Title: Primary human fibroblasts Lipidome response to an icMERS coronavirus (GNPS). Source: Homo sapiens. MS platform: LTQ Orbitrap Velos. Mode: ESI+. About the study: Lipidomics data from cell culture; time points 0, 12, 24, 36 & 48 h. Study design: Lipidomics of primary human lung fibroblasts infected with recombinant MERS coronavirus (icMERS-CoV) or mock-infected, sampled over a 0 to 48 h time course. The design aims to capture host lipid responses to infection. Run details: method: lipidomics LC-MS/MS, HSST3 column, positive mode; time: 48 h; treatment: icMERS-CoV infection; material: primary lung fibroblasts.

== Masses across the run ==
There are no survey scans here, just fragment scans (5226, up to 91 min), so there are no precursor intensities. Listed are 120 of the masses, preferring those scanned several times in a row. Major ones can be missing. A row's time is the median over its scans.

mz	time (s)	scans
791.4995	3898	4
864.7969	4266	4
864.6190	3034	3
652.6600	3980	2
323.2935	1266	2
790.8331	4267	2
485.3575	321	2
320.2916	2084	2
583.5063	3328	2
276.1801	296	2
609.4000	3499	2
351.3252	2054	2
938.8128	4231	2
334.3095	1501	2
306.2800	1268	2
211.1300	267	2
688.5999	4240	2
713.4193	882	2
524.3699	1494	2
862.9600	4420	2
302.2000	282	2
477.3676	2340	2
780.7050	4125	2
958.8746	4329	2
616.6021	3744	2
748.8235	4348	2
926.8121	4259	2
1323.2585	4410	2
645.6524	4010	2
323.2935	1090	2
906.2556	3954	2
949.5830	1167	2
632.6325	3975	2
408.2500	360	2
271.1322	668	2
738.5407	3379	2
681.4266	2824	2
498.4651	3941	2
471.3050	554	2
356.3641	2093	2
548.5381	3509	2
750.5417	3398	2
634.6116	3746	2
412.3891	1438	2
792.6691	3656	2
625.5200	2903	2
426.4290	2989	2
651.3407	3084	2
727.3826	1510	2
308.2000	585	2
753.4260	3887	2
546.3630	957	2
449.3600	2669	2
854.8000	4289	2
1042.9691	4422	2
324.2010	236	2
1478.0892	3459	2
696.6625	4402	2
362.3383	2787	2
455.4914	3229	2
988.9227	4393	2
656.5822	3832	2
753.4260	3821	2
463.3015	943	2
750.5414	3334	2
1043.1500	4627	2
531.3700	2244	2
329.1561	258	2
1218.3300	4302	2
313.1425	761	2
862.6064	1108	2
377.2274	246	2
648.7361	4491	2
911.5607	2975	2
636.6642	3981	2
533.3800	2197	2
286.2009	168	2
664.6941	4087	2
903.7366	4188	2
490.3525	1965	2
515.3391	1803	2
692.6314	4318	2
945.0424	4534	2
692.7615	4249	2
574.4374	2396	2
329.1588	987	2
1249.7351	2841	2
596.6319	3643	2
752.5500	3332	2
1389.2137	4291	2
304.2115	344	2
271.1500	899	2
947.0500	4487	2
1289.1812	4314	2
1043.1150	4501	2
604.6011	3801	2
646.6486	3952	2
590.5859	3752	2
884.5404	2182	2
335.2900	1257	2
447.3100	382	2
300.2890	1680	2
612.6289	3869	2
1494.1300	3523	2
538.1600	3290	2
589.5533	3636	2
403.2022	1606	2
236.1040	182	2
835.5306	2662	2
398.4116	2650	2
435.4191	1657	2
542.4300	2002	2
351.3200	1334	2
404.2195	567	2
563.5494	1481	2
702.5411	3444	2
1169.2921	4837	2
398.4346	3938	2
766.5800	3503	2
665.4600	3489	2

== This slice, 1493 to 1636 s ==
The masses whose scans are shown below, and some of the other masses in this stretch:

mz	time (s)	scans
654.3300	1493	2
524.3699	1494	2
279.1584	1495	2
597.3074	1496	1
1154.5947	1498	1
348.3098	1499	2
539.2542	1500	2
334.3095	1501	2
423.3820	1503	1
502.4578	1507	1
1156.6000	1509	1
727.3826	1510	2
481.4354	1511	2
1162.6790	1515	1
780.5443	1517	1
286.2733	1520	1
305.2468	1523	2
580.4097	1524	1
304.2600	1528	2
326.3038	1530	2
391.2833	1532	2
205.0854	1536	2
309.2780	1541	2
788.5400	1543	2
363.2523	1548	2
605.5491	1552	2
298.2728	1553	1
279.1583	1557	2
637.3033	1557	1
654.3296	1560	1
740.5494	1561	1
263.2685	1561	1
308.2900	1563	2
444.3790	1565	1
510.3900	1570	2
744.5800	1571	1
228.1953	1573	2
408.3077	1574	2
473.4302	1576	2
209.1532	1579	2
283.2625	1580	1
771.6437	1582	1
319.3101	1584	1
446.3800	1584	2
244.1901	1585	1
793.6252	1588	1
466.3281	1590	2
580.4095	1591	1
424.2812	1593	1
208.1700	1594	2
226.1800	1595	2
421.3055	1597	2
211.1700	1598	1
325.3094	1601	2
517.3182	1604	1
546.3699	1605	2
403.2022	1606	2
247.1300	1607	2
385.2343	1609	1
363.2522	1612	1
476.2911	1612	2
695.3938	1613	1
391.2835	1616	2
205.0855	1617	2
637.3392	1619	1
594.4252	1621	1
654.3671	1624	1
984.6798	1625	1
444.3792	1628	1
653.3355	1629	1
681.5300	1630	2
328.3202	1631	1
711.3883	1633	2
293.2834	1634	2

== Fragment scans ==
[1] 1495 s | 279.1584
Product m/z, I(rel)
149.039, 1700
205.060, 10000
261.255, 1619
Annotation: The ion is C16H23O4+. A better scan would help confirm this. Much of the strong signal is not assigned to this ion.

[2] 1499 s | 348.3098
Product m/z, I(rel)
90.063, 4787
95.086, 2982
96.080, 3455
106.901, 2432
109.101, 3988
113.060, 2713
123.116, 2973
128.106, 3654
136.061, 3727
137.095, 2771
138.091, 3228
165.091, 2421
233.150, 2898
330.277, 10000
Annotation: Small ions: 123.116 C9H15+, 113.060 C6H9O2+, 109.101 C8H13+, 96.080 C6H10N+, 95.086 C7H11+.

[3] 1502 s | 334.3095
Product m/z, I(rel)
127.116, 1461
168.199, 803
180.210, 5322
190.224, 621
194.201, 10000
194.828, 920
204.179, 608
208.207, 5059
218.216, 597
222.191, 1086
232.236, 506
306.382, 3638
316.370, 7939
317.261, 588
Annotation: The ion is C22H40NO+. A better scan would help confirm this. Much of the strong signal is not assigned to this ion.

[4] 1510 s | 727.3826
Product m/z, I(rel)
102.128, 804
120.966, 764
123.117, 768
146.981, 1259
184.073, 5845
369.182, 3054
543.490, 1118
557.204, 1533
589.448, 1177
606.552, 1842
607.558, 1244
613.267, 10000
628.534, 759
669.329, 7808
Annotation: Small ions: 123.117 C9H15+, 102.128 C6H16N+.

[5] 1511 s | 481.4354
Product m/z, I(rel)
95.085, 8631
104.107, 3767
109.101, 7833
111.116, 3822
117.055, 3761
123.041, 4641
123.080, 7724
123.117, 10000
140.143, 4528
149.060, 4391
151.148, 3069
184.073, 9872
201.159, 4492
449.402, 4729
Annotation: Small ions: 151.148 C11H19+, 140.143 C9H18N+, 123.117 C9H15+, 123.080 C8H11O+, 117.055 C5H9O3+, 111.116 C8H15+, 109.101 C8H13+, 104.107 C5H14NO+, 95.085 C7H11+.

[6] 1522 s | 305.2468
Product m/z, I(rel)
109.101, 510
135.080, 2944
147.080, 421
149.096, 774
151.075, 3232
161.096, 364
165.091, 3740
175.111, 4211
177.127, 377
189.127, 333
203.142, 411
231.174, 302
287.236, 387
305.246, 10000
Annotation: The ion is C20H33O2+.
Fragment ions: 109.101 C8H13+ | 135.080 C9H11O+ | 147.080 C10H11O+ | 149.096 C10H13O+ | 151.075 C9H11O2+ | 161.096 C11H13O+ | 165.091 C10H13O2+ | 175.111 C12H15O+ | 177.127 C12H17O+ | 189.127 C13H17O+ | 203.142 C14H19O+ | 231.174 C16H23O+ | 287.236 C20H31O+ | 305.246 C20H33O2+ (precursor)

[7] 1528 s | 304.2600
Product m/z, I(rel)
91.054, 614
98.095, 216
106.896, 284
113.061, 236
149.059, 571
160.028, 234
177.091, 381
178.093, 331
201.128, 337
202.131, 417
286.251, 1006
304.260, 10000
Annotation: The ion is C18H35NNaO+. Another ion of the same compound would help confirm this.

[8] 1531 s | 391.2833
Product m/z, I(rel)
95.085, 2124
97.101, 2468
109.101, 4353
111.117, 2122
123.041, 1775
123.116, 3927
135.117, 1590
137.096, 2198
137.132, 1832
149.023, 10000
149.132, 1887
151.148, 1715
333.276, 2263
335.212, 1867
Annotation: C24H39O4+; most likely C24H38O4 as [M+H]+. No structure assigned.
Fragment ions: 95.085 C7H11+ | 97.101 C7H13+ | 109.101 C8H13+ | 111.117 C8H15+ | 123.116 C9H15+ | 135.117 C10H15+ | 137.096 C9H13O+ | 137.132 C10H17+ | 149.023 C8H5O3+ | 149.132 C11H17+ | 151.148 C11H19+ | 333.276 C22H37O2+

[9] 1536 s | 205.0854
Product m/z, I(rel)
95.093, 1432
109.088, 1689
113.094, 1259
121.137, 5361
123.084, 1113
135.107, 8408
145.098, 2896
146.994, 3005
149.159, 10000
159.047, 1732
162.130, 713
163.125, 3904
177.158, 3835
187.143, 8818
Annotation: The ion is C12H13O3+. A better scan would help confirm this. Much of the strong signal is not assigned to this ion.

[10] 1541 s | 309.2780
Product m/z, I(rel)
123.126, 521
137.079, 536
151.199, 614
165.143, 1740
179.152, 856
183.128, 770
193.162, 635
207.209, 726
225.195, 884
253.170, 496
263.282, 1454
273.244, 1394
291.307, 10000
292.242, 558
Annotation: Ion formula probably C20H37O2+. May be an in-source fragment. Much of the strong signal is not assigned to this ion.

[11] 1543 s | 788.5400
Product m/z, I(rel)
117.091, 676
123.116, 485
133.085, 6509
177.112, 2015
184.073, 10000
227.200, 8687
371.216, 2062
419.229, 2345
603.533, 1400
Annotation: Probably PS 36:2, C42H78NO10P, as [M+H]+.
Fragment ions: 117.091 C6H13O2+ | 123.116 C9H15+ | 184.073 C5H15NO4P+ | 227.200 C14H27O2+ | 603.533 C39H71O4+

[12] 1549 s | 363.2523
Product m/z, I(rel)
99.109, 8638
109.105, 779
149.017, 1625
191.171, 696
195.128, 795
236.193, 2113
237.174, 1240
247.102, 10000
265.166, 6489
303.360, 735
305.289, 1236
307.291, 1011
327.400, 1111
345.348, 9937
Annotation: The ion is C22H35O4+. A better scan would help confirm this. Much of the strong signal is not assigned to this ion.

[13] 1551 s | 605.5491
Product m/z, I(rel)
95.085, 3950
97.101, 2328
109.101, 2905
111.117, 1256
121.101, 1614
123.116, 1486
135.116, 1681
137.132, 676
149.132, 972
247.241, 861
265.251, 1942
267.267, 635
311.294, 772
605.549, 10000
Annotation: C39H73O4+; most likely C39H74O5 as [M+H-H2O]+. No structure assigned. Likely class: Glycerolipids.
Fragment ions: 95.085 C7H11+ | 97.101 C7H13+ | 109.101 C8H13+ | 111.117 C8H15+ | 121.101 C9H13+ | 123.116 C9H15+ | 135.116 C10H15+ | 137.132 C10H17+ | 149.132 C11H17+ | 247.241 C18H31+ | 265.251 C18H33O+ | 267.267 C18H35O+ | 311.294 C20H39O2+ | 605.549 C39H73O4+ (precursor)

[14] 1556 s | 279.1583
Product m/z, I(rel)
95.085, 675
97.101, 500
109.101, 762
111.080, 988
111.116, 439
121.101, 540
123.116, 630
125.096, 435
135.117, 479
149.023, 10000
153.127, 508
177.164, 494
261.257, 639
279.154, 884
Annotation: C16H23O4+; most likely C16H22O4 as [M+H]+. No structure assigned. Likely class: Benzene and substituted derivatives.
Fragment ions: 95.085 C7H11+ | 97.101 C7H13+ | 109.101 C8H13+ | 111.080 C7H11O+ | 111.116 C8H15+ | 121.101 C9H13+ | 123.116 C9H15+ | 125.096 C8H13O+ | 135.117 C10H15+ | 149.023 C8H5O3+ | 153.127 C10H17O+ | 177.164 C13H21+
Chance of each structure for C16H22O4 [M+H]+: Dibutyl phthalate, CCCCOC(=O)c1ccccc1C(=O)OCCCC 0.15 | Diisobutyl phthalate, CC(C)COC(=O)c1ccccc1C(=O)OCC(C)C 0.09 | MEHP, CCCCC(CC)COC(=O)c1ccccc1C(=O)O 0.05 | other 0.71

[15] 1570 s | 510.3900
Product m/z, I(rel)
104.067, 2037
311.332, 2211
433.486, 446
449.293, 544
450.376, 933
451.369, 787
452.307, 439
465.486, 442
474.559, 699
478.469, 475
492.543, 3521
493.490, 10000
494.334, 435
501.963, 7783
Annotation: Ion formula probably C26H57NO6P+. Much of the strong signal is not assigned to this ion.

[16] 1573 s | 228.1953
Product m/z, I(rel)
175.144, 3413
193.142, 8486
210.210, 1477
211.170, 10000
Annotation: The ion is C13H26NO2+. Much of the strong signal is not assigned to this ion.

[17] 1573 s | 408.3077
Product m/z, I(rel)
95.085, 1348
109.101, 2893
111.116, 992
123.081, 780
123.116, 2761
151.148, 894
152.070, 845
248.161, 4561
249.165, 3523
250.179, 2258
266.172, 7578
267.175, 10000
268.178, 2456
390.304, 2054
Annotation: Small ions: 151.148 C11H19+, 123.116 C9H15+, 123.081 C8H11O+, 111.116 C8H15+, 109.101 C8H13+, 95.085 C7H11+.

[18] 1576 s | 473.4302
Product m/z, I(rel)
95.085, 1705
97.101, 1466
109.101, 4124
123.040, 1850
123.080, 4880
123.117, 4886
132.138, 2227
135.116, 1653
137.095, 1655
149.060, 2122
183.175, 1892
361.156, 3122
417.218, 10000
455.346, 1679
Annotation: Small ions: 135.116 C10H15+, 132.138 C7H18NO+, 123.117 C9H15+, 109.101 C8H13+, 97.101 C7H13+, 95.085 C7H11+.

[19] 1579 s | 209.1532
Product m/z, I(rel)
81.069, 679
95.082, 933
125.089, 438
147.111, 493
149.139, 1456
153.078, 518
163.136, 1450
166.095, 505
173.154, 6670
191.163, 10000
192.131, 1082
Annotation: The ion is C13H21O2+. A better scan would help confirm this. Much of the strong signal is not assigned to this ion.

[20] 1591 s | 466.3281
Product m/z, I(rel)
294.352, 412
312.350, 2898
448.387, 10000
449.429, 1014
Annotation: The ion is C23H49NO6P+. A better scan would help confirm this. Much of the strong signal is not assigned to this ion.

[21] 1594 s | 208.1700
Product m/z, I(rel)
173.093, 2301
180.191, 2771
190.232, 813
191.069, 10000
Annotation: The ion is C13H22NO+. A better scan would help confirm this. Much of the strong signal is not assigned to this ion.

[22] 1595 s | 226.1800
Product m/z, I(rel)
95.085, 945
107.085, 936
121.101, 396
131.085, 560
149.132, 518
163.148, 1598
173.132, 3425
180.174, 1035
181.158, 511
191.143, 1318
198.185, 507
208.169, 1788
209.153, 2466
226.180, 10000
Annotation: The ion is C13H24NO2+.
Fragment ions: 95.085 C7H11+ | 107.085 C8H11+ | 121.101 C9H13+ | 131.085 C10H11+ | 149.132 C11H17+ | 163.148 C12H19+ | 173.132 C13H17+ | 180.174 C12H22N+ | 181.158 C12H21O+ | 191.143 C13H19O+ | 198.185 C12H24NO+ | 208.169 C13H22NO+ | 209.153 C13H21O2+ | 226.180 C13H24NO2+ (precursor)

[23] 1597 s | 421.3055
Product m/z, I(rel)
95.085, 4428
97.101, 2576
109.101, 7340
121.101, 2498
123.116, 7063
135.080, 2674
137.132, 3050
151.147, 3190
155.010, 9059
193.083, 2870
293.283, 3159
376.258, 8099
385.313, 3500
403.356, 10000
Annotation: Small ions: 151.147 C11H19+, 137.132 C10H17+, 123.116 C9H15+, 121.101 C9H13+, 109.101 C8H13+, 97.101 C7H13+, 95.085 C7H11+.

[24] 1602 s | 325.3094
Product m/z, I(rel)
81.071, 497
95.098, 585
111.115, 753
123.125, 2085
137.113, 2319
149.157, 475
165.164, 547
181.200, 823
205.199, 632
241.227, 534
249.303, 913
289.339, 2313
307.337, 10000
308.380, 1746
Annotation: The ion is C21H41O2+. A better scan would help confirm this. Much of the strong signal is not assigned to this ion.

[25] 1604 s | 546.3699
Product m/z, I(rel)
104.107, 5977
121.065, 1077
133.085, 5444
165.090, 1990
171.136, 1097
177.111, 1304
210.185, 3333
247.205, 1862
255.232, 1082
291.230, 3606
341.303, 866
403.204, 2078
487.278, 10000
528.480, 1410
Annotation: Small ions: 121.065 C8H9O+, 104.107 C5H14NO+.

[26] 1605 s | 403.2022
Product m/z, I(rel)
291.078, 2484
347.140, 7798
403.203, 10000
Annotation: Ion formula probably C23H32O4P+.
Fragment ions: 291.078 C15H16O4P+ | 347.140 C19H24O4P+ | 403.203 C23H32O4P+ (precursor)
Chance of each structure for C23H31O4P [M+H]+: Cc1cc2c(c(C(C)(C)C)c1)OP(=O)(O)Oc1c(cc(C)cc1C(C)(C)C)C2 0.46 | other 0.54

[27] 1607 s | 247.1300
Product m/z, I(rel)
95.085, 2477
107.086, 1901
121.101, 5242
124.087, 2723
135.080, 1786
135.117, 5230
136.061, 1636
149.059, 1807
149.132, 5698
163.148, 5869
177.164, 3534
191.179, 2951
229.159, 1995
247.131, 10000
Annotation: Small ions: 163.148 C12H19+, 149.132 C11H17+, 135.117 C10H15+, 121.101 C9H13+, 107.086 C8H11+, 95.085 C7H11+.

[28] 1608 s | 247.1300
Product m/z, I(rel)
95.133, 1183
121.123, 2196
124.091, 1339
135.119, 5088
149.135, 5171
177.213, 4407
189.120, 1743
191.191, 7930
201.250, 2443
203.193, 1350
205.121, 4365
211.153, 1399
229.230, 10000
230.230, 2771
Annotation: Mass differences fit HCl to 211.153, C2H2O to 205.121.

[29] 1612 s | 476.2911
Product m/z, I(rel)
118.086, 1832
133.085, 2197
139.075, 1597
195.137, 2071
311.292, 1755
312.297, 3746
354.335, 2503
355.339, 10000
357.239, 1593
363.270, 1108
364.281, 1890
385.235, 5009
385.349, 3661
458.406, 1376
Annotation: Small ions: 118.086 C5H12NO2+.

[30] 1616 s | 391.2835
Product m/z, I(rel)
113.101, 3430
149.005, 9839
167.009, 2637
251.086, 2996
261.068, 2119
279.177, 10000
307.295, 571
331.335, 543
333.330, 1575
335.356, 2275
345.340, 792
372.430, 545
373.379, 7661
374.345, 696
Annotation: Ion formula probably C24H39O4+. A better scan would help confirm this. Much of the strong signal is not assigned to this ion.

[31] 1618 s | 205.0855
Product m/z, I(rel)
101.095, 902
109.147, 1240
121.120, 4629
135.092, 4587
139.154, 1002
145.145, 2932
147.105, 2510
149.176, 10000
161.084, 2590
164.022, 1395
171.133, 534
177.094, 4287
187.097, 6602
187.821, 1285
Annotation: The ion is C12H13O3+. A better scan would help confirm this. Much of the strong signal is not assigned to this ion.

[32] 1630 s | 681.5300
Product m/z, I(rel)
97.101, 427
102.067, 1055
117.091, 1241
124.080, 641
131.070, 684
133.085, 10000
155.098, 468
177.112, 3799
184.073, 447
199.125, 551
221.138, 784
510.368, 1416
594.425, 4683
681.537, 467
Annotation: Ranked ion formulas (unconfirmed): C39H74N2O5P+ 0.10.

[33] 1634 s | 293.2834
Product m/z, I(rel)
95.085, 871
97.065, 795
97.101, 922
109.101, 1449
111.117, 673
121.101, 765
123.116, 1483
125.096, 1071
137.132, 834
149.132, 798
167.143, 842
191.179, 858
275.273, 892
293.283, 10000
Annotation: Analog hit: Lactobacillic acid | CCCCCCC1CC1CCCCCCCCCC(=O)O | [M+H-H2O]+ | delta +14.0157 | +CH2. That gives C20H37O+. Most simply one more CH2 (methylated form or homolog), position undetermined. The scaffold is a hypothesis.
Fragment ions: 95.085 C7H11+ | 97.065 C6H9O+ | 97.101 C7H13+ | 109.101 C8H13+ | 111.117 C8H15+ | 121.101 C9H13+ | 123.116 C9H15+ | 125.096 C8H13O+ | 137.132 C10H17+ | 149.132 C11H17+ | 167.143 C11H19O+ | 191.179 C14H23+ | 275.273 C20H35+ | 293.283 C20H37O+ (precursor)

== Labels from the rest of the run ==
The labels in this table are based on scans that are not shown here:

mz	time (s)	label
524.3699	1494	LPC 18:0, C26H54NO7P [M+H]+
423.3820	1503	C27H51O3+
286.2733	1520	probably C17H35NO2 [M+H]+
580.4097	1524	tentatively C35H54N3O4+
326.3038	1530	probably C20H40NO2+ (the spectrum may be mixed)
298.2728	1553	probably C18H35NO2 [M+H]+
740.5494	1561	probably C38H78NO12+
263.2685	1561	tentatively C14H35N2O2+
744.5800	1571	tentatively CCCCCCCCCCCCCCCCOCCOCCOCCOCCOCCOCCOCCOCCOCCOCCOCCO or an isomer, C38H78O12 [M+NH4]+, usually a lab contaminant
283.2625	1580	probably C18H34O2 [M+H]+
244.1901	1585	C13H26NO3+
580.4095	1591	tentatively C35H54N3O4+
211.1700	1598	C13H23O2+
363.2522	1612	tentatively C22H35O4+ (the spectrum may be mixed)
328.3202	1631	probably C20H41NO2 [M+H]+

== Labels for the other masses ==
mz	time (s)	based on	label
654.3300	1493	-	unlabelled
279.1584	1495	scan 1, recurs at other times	probably C16H23O4+ (the spectrum may be mixed) (perhaps background, or a peak's tail)
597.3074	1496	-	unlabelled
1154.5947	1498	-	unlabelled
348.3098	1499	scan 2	unlabelled
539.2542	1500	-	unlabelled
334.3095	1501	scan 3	probably C22H40NO+ (the spectrum may be mixed)
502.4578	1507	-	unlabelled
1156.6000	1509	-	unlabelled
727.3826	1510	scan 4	unlabelled
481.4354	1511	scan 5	unlabelled
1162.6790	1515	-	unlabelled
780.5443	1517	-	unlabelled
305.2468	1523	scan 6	C20H33O2+
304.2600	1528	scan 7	probably C18H35NNaO+
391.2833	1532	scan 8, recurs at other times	probably C24H38O4 [M+H]+ (perhaps background, or a peak's tail)
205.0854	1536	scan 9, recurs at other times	probably C12H13O3+ (the spectrum may be mixed) (perhaps background, or a peak's tail)
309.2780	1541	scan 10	tentatively C20H37O2+ (the spectrum may be mixed)
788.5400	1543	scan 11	likely PS 36:2, C42H78NO10P [M+H]+
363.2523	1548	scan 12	probably C22H35O4+ (the spectrum may be mixed)
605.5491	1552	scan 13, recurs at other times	probably C39H74O5 [M+H-H2O]+ (perhaps background, or a peak's tail)
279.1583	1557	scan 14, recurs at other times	probably C16H22O4 [M+H]+ (perhaps background, or a peak's tail)
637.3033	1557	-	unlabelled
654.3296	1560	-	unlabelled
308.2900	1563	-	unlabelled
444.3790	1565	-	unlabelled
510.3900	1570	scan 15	tentatively C26H57NO6P+ (the spectrum may be mixed)
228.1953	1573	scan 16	probably C13H26NO2+ (the spectrum may be mixed)
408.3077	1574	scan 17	unlabelled
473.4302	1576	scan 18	unlabelled
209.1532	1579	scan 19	probably C13H21O2+ (the spectrum may be mixed)
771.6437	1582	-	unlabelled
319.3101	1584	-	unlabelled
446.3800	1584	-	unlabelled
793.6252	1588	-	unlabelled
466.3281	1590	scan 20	probably C23H49NO6P+ (the spectrum may be mixed)
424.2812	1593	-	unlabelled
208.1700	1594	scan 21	probably C13H22NO+ (the spectrum may be mixed)
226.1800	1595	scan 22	C13H24NO2+
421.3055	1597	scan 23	unlabelled
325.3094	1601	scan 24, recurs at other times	probably C21H41O2+ (the spectrum may be mixed) (perhaps background, or a peak's tail)
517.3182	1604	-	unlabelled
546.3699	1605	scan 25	unlabelled
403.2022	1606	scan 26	tentatively C23H32O4P+
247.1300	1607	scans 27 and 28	unlabelled
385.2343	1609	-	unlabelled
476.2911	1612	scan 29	unlabelled
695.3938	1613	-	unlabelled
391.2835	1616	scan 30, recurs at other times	tentatively C24H39O4+ (the spectrum may be mixed) (perhaps background, or a peak's tail)
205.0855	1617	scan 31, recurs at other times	probably C12H13O3+ (the spectrum may be mixed) (perhaps background, or a peak's tail)
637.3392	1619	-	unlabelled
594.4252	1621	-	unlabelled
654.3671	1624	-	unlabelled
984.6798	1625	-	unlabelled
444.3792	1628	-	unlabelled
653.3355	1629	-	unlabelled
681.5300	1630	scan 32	unlabelled
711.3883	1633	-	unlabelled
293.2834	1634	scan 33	C20H37O+